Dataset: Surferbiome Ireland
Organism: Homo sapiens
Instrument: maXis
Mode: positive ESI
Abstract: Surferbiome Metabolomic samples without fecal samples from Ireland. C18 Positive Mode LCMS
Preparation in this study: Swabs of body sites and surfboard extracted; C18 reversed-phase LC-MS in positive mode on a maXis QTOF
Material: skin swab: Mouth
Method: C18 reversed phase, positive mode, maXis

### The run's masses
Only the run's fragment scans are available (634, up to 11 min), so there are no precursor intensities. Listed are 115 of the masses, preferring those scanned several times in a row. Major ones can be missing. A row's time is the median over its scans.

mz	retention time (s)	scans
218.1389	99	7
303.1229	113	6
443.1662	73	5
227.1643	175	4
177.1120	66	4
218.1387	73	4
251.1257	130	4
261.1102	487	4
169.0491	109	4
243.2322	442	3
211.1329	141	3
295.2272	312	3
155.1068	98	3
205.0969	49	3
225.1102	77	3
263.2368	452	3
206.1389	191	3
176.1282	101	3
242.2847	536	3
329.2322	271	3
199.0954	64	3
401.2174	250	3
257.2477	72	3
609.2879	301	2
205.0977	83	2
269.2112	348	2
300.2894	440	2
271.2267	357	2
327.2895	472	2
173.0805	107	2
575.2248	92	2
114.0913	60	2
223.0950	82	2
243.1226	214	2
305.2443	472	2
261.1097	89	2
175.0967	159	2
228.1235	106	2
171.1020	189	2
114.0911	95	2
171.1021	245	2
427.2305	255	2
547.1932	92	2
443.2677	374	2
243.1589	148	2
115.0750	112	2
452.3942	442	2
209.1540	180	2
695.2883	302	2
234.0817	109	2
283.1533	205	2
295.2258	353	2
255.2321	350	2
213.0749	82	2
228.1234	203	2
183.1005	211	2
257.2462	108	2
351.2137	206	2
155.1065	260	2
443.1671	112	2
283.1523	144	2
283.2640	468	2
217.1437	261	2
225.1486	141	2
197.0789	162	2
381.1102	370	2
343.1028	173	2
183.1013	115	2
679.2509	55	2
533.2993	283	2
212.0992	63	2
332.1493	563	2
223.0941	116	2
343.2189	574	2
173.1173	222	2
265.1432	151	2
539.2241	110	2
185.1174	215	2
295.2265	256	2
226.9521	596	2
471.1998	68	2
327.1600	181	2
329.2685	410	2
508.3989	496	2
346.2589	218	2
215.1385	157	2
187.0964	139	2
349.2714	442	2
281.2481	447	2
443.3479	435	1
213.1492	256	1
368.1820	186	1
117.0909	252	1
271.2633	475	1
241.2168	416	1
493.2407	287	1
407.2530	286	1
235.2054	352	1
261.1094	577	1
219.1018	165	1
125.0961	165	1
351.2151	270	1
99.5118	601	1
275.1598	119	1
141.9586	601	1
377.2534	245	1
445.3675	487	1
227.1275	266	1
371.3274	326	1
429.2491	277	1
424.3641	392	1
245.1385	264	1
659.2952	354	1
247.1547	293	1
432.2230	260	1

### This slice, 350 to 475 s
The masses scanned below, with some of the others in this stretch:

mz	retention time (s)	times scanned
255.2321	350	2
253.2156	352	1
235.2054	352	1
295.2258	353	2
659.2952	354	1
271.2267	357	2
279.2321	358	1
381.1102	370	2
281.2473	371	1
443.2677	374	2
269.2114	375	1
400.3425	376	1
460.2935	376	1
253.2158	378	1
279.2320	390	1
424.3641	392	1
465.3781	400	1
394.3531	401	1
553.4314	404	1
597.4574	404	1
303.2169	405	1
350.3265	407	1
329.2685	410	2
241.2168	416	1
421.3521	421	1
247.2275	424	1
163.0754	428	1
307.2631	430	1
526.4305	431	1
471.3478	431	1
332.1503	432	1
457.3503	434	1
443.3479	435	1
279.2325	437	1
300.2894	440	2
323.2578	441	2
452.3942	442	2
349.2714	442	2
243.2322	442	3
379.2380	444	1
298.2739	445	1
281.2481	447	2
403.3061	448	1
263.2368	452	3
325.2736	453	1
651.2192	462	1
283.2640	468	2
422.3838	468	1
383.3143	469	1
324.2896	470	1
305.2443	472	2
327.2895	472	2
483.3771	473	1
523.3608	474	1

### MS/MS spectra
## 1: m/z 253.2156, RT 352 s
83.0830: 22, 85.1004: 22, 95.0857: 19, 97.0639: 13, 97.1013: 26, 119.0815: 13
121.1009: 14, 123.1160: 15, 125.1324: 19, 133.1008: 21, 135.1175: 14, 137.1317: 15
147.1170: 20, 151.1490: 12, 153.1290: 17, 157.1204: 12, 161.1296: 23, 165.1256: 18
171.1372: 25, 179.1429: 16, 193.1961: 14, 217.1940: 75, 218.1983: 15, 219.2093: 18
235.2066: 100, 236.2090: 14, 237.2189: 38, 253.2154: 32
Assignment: The ion is C16H29O2+. (p = 0.99).
Annotated peaks: 85.1004 C6H13+ loss of C10H16O2; 95.0857 C7H11+ loss of C9H18O2; 97.0639 C6H9O+ loss of C10H20O; 97.1013 C7H13+ loss of C9H16O2; 121.1009 C9H13+ loss of C7H16O2; 123.1160 C9H15+ loss of C7H14O2; 125.1324 C9H17+ loss of C7H12O2; 133.1008 C10H13+; 135.1175 C10H15+ loss of C6H14O2; 137.1317 C10H17+ loss of C6H12O2; 151.1490 C11H19+ loss of C5H10O2; 171.1372 C10H19O2+ loss of C6H10; 179.1429 C12H19O+ loss of C4H10O; 193.1961 C14H25+ loss of C2H4O2; 217.1940 C16H25+ loss of 2 H2O; 235.2066 C16H27O+ loss of H2O; 253.2154 precursor

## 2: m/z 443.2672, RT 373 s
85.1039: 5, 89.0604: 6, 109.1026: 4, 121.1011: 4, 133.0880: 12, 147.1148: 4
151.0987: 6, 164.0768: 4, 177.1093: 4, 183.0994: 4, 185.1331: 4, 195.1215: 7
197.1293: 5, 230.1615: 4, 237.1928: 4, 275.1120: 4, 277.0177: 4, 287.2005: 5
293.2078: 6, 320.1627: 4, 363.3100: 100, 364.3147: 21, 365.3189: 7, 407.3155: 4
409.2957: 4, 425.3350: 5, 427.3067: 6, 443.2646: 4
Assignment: Losses from the precursor: SO3 to 363.3100. By mass alone: 89.0604 C4H9O2+. Formula: undetermined. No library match.

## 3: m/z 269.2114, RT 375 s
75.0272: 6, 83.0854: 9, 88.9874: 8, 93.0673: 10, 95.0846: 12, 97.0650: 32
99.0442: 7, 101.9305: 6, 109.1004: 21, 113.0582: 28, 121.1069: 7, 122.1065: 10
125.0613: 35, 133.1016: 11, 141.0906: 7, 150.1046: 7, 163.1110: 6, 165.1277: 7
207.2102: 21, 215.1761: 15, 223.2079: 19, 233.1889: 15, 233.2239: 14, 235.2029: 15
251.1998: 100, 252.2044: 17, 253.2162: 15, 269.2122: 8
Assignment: The ion is C16H29O3+. (p = 0.90).
Annotated peaks: 83.0854 C6H11+ loss of C10H18O3; 95.0846 C7H11+ loss of C9H18O3; 97.0650 C6H9O+ loss of C10H20O2; 99.0442 C5H7O2+ loss of C11H22O; 109.1004 C8H13+ loss of C8H16O3; 133.1016 C10H13+; 141.0906 C8H13O2+ loss of C8H16O; 165.1277 C11H17O+ loss of C5H12O2; 207.2102 C15H27+ loss of CH2O3; 233.1889 C16H25O+ loss of 2 H2O; 251.1998 C16H27O2+ loss of H2O; 269.2122 precursor

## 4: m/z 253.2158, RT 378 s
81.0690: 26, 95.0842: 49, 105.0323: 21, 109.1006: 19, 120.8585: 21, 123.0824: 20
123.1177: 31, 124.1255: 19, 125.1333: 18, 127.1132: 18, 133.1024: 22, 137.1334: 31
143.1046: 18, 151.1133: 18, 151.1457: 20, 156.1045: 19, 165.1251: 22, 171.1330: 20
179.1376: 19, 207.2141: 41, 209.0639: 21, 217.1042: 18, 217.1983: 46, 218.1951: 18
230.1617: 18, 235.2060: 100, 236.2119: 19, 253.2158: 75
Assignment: Best ion formula, uncertain: C16H29O2+.

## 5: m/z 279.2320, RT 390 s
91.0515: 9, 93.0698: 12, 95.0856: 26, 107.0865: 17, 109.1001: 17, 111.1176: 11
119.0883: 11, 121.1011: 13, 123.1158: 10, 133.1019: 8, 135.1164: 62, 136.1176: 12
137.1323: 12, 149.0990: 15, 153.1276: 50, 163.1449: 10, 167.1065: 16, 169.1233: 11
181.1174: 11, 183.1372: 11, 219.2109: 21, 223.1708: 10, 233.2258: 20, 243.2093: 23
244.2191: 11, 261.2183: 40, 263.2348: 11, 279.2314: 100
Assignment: The ion is C18H31O2+. (p = 0.99).
Annotated peaks: 93.0698 C7H9+ loss of C11H22O2; 95.0856 C7H11+ loss of C11H20O2; 107.0865 C8H11+ loss of C10H20O2; 111.1176 C8H15+ loss of C10H16O2; 121.1011 C9H13+ loss of C9H18O2; 133.1019 C10H13+ loss of C8H18O2; 135.1164 C10H15+ loss of C8H16O2; 137.1323 C10H17+ loss of C8H14O2; 153.1276 C10H17O+ loss of C8H14O; 167.1065 C10H15O2+ loss of C8H16; 169.1233 C10H17O2+ loss of C8H14; 183.1372 C11H19O2+ loss of C7H12; 219.2109 C16H27+ loss of C2H4O2; 233.2258 C17H29+ loss of CH2O2; 243.2093 C18H27+ loss of 2 H2O; 244.2191 C18H28+•; 279.2314 precursor

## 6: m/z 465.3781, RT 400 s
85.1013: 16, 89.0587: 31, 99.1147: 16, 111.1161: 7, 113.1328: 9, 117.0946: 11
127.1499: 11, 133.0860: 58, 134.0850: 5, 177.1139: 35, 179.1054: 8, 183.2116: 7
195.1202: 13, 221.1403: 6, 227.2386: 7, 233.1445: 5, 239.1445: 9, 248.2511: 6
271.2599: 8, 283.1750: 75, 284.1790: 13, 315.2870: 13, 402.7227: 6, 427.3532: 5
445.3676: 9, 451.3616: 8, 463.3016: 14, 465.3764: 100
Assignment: By mass alone: 113.1328 C8H17+, 111.1161 C8H15+, 89.0587 C4H9O2+, 85.1013 C6H13+. Possible markers: 89.0587 (polyethylene glycol unit). Formula: undetermined. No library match.

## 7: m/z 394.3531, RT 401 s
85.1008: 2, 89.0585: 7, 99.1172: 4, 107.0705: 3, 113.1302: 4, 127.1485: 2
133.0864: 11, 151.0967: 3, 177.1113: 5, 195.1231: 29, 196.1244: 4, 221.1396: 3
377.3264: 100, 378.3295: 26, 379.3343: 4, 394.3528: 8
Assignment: C21H48NO5+; most likely C21H44O5 as [M+NH4]+. No structure assigned. (p = 0.98). Likely class: Organooxygen compounds.
Annotated peaks: 195.1231 C8H19O5+ loss of C13H29N; 377.3264 C21H45O5+ loss of NH3; 394.3528 precursor
Possible structures for C21H44O5 [M+NH4]+ (probability): 2-[2-[2-(2-tridecoxyethoxy)ethoxy]ethoxy]ethanol, CCCCCCCCCCCCCOCCOCCOCCOCCO, p=0.24; 2-[2-[2-[2-(11-methyldodecoxy)ethoxy]ethoxy]ethoxy]ethanol, CC(C)CCCCCCCCCCOCCOCCOCCOCCO, p=0.10; CCCCCCCCCC(C)CCOCCOCCOCCOCCO (in silico), p=0.03; other, p=0.63

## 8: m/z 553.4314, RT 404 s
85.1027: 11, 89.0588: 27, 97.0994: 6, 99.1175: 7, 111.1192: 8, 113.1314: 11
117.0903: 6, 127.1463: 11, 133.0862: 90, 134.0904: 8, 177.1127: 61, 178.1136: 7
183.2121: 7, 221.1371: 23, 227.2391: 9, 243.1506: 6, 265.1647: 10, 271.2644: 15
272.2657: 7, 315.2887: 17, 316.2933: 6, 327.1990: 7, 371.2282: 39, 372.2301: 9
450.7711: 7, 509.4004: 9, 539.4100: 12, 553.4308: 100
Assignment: C29H61O9+; most likely C29H60O9 as [M+H]+. No structure assigned. (p = 0.95). Likely class: Organooxygen compounds.
Annotated peaks: 89.0588 C4H9O2+; 99.1175 C7H15+; 117.0903 C6H13O2+; 133.0862 C6H13O3+; 177.1127 C8H17O4+; 221.1371 C10H21O5+; 265.1647 C12H25O6+; 271.2644 C17H35O2+; 315.2887 C19H39O3+; 371.2282 C16H35O9+ loss of C13H26; 553.4308 precursor
Possible structures for C29H60O9 [M+H]+ (probability): CCCCCCCCCCCCCOCCOCCOCCOCCOCCOCCOCCOCCO, p=0.36; CC(C)CCCCCCCCCCOCCOCCOCCOCCOCCOCCOCCOCCO, p=0.05; other, p=0.59

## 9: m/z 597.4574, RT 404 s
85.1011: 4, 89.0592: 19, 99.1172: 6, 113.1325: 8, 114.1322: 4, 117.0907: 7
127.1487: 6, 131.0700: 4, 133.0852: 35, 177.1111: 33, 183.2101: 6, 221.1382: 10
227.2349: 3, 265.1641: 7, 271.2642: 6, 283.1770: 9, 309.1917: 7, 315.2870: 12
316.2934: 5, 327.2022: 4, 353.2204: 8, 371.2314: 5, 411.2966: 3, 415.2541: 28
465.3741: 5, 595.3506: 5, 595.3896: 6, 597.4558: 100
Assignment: C31H65O10+; most likely C31H64O10 as [M+H]+. No structure assigned. (p = 0.82). Likely class: Organooxygen compounds.
Annotated peaks: 85.1011 C6H13+; 89.0592 C4H9O2+; 99.1172 C7H15+; 113.1325 C8H17+; 117.0907 C6H13O2+; 127.1487 C9H19+; 131.0700 C6H11O3+; 133.0852 C6H13O3+; 177.1111 C8H17O4+; 183.2101 C13H27+; 221.1382 C10H21O5+; 265.1641 C12H25O6+; 271.2642 C17H35O2+; 309.1917 C14H29O7+; 327.2022 C14H31O8+; 411.2966 C20H43O8+ loss of C11H22O2; 415.2541 C18H39O10+ loss of C13H26; 597.4558 precursor
Possible structures for C31H64O10 [M+H]+ (probability): CCCCCCCCCCCCCOCCOCCOCCOCCOCCOCCOCCOCCOCCO, p=0.35; CCCCCCCCCCC(C)COCCOCCOCCOCCOCCOCCOCCOCCOCCO, p=0.04; CC(C)CCCCCCCCCCOCCOCCOCCOCCOCCOCCOCCOCCOCCO, p=0.04; CCCCCCCC(CCCCC)OCCOCCOCCOCCOCCOCCOCCOCCOCCO, p=0.03; other, p=0.54

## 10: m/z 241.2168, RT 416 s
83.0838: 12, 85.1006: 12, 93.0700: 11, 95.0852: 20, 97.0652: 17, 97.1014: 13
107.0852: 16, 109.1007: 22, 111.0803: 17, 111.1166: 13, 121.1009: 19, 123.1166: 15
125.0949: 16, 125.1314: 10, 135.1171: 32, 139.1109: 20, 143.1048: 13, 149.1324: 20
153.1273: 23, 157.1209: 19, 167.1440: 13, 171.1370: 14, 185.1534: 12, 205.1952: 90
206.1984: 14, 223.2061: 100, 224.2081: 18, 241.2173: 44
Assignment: C15H29O2+; most likely C15H28O2 as [M+H]+. No structure assigned. (p = 0.94).
Annotated peaks: 85.1006 C6H13+ loss of C9H16O2; 93.0700 C7H9+; 95.0852 C7H11+ loss of C8H18O2; 97.0652 C6H9O+ loss of C9H20O; 97.1014 C7H13+ loss of C8H16O2; 107.0852 C8H11+; 109.1007 C8H13+ loss of C7H16O2; 111.0803 C7H11O+ loss of C8H18O; 111.1166 C8H15+ loss of C7H14O2; 121.1009 C9H13+; 123.1166 C9H15+ loss of C6H14O2; 139.1109 C9H15O+ loss of C6H14O; 153.1273 C10H17O+ loss of C5H12O; 167.1440 C11H19O+ loss of C4H10O; 171.1370 C10H19O2+ loss of C5H10; 185.1534 C11H21O2+ loss of C4H8; 205.1952 C15H25+ loss of 2 H2O; 223.2061 C15H27O+ loss of H2O; 241.2173 precursor

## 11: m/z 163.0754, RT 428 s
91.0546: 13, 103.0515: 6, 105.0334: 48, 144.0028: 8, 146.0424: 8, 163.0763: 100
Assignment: C10H11O2+; most likely C10H10O2 as [M+H]+. No structure assigned. (p = 0.97).
Annotated peaks: 91.0546 C7H7+ loss of C3H4O2; 105.0334 C7H5O+ loss of C3H6O; 163.0763 precursor
Possible structures for C10H10O2 [M+H]+ (probability): Benzoylacetone, CC(=O)CC(=O)c1ccccc1, p=0.30; [6-(2-methoxyethenyl)cyclohexa-2,4-dien-1-ylidene]methanone, COC=CC1C=CC=CC1=C=O, p=0.16; Allyl benzoate, C=CCOC(=O)c1ccccc1, p=0.09; other, p=0.45

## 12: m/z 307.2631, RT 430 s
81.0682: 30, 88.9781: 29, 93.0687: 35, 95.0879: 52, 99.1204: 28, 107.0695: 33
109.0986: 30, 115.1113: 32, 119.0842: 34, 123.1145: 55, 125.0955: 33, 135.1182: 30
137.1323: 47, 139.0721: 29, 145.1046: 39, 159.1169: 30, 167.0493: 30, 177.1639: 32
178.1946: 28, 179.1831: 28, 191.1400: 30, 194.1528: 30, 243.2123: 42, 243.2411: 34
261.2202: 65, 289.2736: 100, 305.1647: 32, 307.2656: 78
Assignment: Losses from the precursor: C2H6O to 261.2202. By mass alone: 137.1323 C10H17+, 107.0695 C4H11O3+. Formula: undetermined. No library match.

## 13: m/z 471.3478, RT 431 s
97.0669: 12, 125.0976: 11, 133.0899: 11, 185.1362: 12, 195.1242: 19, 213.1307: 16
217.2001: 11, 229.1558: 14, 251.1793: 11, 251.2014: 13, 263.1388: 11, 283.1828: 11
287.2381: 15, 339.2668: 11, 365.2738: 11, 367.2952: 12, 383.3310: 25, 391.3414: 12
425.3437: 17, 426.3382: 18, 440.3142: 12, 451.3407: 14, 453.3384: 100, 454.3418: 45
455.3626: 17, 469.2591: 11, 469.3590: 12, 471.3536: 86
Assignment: Losses from the precursor: H2O to 453.3384, HF to 451.3407. Formula: undetermined. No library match.

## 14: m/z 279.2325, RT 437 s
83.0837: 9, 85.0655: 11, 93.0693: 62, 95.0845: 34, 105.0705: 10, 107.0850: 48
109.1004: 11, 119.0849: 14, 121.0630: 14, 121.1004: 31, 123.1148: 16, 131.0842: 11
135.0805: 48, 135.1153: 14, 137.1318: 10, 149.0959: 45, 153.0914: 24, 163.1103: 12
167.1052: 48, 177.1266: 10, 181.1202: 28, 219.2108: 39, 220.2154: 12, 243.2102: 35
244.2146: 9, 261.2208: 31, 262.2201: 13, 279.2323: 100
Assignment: The ion is C18H31O2+. (p = 1.00).
Annotated peaks: 85.0655 C5H9O+ loss of C13H22O; 93.0693 C7H9+ loss of C11H22O2; 95.0845 C7H11+ loss of C11H20O2; 105.0705 C8H9+ loss of C10H22O2; 107.0850 C8H11+ loss of C10H20O2; 109.1004 C8H13+ loss of C10H18O2; 119.0849 C9H11+ loss of C9H20O2; 121.1004 C9H13+ loss of C9H18O2; 135.0805 C9H11O+ loss of C9H20O; 137.1318 C10H17+ loss of C8H14O2; 149.0959 C10H13O+ loss of C8H18O; 153.0914 C9H13O2+ loss of C9H18; 177.1266 C12H17O+ loss of C6H14O; 219.2108 C16H27+ loss of C2H4O2; 243.2102 C18H27+ loss of 2 H2O; 261.2208 C18H29O+ loss of H2O; 279.2323 precursor

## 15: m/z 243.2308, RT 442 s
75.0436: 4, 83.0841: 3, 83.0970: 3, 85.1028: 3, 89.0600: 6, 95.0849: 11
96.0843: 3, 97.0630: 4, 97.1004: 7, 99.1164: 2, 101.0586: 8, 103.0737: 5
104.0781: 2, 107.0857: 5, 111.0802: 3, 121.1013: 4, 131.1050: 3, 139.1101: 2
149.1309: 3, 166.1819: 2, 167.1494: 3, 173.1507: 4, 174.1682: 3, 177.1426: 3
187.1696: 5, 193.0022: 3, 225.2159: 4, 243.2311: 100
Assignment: The ion is C15H31O2+. This scan alone may not settle the call.

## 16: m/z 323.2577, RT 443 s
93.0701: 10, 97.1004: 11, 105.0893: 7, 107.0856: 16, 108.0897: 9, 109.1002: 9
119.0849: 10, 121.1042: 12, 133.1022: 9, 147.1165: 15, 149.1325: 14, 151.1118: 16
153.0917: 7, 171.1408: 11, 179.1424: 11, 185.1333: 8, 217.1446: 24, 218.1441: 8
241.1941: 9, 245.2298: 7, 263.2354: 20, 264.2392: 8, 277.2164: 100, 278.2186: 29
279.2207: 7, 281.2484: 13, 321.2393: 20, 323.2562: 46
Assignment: Best ion formula, uncertain: C20H35O3+. (p = 0.79).
Annotated peaks: 93.0701 C7H9+; 97.1004 C7H13+; 107.0856 C8H11+; 109.1002 C8H13+; 119.0849 C9H11+; 133.1022 C10H13+ loss of C10H22O3; 147.1165 C11H15+ loss of C9H20O3; 149.1325 C11H17+ loss of C9H18O3; 151.1118 C10H15O+ loss of C10H20O2; 153.0917 C9H13O2+ loss of C11H22O; 179.1424 C12H19O+ loss of C8H16O2; 241.1941 C18H25+; 263.2354 C18H31O+ loss of C2H4O2; 277.2164 C18H29O2+ loss of C2H6O; 281.2484 C18H33O2+ loss of C2H2O; 323.2562 precursor

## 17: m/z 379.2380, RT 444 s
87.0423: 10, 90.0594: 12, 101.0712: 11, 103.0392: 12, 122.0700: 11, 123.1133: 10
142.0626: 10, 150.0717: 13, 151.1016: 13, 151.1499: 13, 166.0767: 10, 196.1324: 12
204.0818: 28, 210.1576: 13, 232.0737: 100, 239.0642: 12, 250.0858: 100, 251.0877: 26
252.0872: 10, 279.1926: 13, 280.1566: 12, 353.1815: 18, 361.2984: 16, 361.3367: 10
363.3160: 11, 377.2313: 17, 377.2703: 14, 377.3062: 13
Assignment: The ion is C24H31N2O2+. Some main peaks are unassigned, so the spectrum may be mixed.

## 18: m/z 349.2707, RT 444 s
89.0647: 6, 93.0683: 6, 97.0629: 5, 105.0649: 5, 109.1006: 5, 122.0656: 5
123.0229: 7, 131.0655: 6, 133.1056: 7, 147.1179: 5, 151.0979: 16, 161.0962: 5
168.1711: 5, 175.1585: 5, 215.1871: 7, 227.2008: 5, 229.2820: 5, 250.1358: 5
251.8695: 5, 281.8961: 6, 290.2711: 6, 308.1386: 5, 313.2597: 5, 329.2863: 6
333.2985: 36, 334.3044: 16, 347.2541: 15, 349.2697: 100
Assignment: By mass alone: 147.1179 C11H15+, 109.1006 C8H13+, 105.0649 C3H9N2O2+. Formula: undetermined. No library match.

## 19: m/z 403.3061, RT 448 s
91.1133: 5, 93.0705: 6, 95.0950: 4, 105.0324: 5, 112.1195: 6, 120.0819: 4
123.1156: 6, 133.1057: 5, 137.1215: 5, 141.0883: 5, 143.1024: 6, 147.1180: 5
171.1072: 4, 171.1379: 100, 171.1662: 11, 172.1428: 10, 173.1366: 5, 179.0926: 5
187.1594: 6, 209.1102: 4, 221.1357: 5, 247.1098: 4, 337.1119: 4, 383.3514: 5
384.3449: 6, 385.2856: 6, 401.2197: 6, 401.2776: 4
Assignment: C22H43O6+; most likely C22H42O6 as [M+H]+. No structure assigned. (p = 0.77).
Annotated peaks: 93.0705 C7H9+; 171.1379 C10H19O2+; 179.0926 C7H15O5+
Possible structures for C22H42O6 [M+H]+ (probability): Triethylene glycol bis(2-ethylhexanoate), CCCCC(CC)C(=O)OCCOCCOCCOC(=O)C(CC)CCCC, p=0.15; other, p=0.85

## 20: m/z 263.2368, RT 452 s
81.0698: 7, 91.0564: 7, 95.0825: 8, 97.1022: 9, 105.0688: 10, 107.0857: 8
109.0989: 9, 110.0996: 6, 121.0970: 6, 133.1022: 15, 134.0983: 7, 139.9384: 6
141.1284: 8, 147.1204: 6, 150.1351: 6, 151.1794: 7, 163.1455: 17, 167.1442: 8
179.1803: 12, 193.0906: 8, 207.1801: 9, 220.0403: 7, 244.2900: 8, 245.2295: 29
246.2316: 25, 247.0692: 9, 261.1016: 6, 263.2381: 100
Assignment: The ion is C18H31O+.

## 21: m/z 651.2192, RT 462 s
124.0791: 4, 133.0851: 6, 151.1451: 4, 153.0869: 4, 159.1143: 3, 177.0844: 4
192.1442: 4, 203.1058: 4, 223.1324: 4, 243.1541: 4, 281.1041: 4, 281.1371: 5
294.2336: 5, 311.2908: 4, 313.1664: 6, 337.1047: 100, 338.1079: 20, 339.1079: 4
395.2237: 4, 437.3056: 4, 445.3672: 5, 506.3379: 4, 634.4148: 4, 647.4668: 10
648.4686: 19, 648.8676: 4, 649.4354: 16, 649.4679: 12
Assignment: Best ion formula, uncertain: C36H36NaO10+. This scan alone may not settle the call. (p = 0.89).
Annotated peaks: 313.1664 C16H25O6+; 337.1047 C18H18NaO5+

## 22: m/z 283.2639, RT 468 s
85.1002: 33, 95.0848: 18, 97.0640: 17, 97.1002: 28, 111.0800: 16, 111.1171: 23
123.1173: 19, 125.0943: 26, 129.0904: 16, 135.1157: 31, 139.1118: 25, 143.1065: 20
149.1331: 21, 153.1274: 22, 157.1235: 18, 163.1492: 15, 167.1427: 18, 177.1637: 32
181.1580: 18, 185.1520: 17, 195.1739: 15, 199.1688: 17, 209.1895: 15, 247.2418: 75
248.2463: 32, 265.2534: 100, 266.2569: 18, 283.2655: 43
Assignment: The ion is C18H35O2+. (p = 1.00).
Annotated peaks: 85.1002 C6H13+ loss of C12H22O2; 95.0848 C7H11+ loss of C11H24O2; 97.0640 C6H9O+ loss of C12H26O; 97.1002 C7H13+ loss of C11H22O2; 111.0800 C7H11O+ loss of C11H24O; 111.1171 C8H15+ loss of C10H20O2; 123.1173 C9H15+ loss of C9H20O2; 129.0904 C7H13O2+ loss of C11H22; 139.1118 C9H15O+ loss of C9H20O; 143.1065 C8H15O2+ loss of C10H20; 149.1331 C11H17+; 153.1274 C10H17O+ loss of C8H18O; 167.1427 C11H19O+ loss of C7H16O; 181.1580 C12H21O+ loss of C6H14O; 195.1739 C13H23O+ loss of C5H12O; 199.1688 C12H23O2+ loss of C6H12; 209.1895 C14H25O+ loss of C4H10O; 247.2418 C18H31+ loss of 2 H2O; 265.2534 C18H33O+ loss of H2O; 283.2655 precursor

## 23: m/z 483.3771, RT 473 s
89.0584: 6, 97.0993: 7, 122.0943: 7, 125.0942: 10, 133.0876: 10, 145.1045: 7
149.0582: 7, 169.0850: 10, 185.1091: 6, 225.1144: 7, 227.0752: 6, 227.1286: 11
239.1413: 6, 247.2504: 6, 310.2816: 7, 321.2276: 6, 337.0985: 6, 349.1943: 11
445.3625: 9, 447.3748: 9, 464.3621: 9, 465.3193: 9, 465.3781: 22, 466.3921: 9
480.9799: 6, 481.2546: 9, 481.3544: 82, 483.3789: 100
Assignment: Formula: undetermined. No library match.

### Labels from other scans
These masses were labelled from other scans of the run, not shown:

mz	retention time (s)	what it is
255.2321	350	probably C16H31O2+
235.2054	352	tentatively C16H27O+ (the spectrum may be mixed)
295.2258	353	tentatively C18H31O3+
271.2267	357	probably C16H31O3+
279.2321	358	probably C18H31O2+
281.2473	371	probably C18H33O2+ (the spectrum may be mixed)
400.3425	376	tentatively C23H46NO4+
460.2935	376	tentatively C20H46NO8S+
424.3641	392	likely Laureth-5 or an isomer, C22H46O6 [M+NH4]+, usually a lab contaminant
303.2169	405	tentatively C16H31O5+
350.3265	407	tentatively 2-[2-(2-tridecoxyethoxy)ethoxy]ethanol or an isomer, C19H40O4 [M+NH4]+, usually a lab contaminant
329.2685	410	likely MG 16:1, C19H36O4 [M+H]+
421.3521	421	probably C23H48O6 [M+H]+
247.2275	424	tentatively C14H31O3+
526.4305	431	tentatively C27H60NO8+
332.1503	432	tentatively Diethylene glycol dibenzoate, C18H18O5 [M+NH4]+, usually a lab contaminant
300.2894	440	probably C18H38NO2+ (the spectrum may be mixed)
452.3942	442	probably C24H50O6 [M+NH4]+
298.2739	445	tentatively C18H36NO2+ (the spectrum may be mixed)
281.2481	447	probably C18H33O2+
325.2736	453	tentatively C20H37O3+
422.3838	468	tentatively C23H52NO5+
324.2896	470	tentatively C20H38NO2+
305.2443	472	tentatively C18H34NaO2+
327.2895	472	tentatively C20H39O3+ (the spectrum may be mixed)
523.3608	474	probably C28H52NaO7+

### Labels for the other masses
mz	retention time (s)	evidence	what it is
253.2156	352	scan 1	C16H29O2+
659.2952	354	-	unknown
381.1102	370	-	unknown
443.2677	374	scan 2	unknown
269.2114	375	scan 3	C16H29O3+
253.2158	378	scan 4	tentatively C16H29O2+
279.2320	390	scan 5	C18H31O2+
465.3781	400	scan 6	unknown
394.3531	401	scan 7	probably C21H44O5 [M+NH4]+
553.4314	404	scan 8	probably C29H60O9 [M+H]+
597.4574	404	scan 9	probably C31H64O10 [M+H]+
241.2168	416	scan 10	probably C15H28O2 [M+H]+
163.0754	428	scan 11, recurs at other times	probably C10H10O2 [M+H]+ (perhaps background, or a peak's tail)
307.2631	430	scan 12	unknown
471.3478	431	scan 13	unknown
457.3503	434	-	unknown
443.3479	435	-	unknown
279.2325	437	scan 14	C18H31O2+
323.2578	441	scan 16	tentatively C20H35O3+
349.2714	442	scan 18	unknown
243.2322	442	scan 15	probably C15H31O2+
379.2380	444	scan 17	probably C24H31N2O2+ (the spectrum may be mixed)
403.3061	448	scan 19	probably C22H42O6 [M+H]+
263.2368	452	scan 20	probably C18H31O+
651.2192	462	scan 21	tentatively C36H36NaO10+
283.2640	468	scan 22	C18H35O2+
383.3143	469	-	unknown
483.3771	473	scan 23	unknown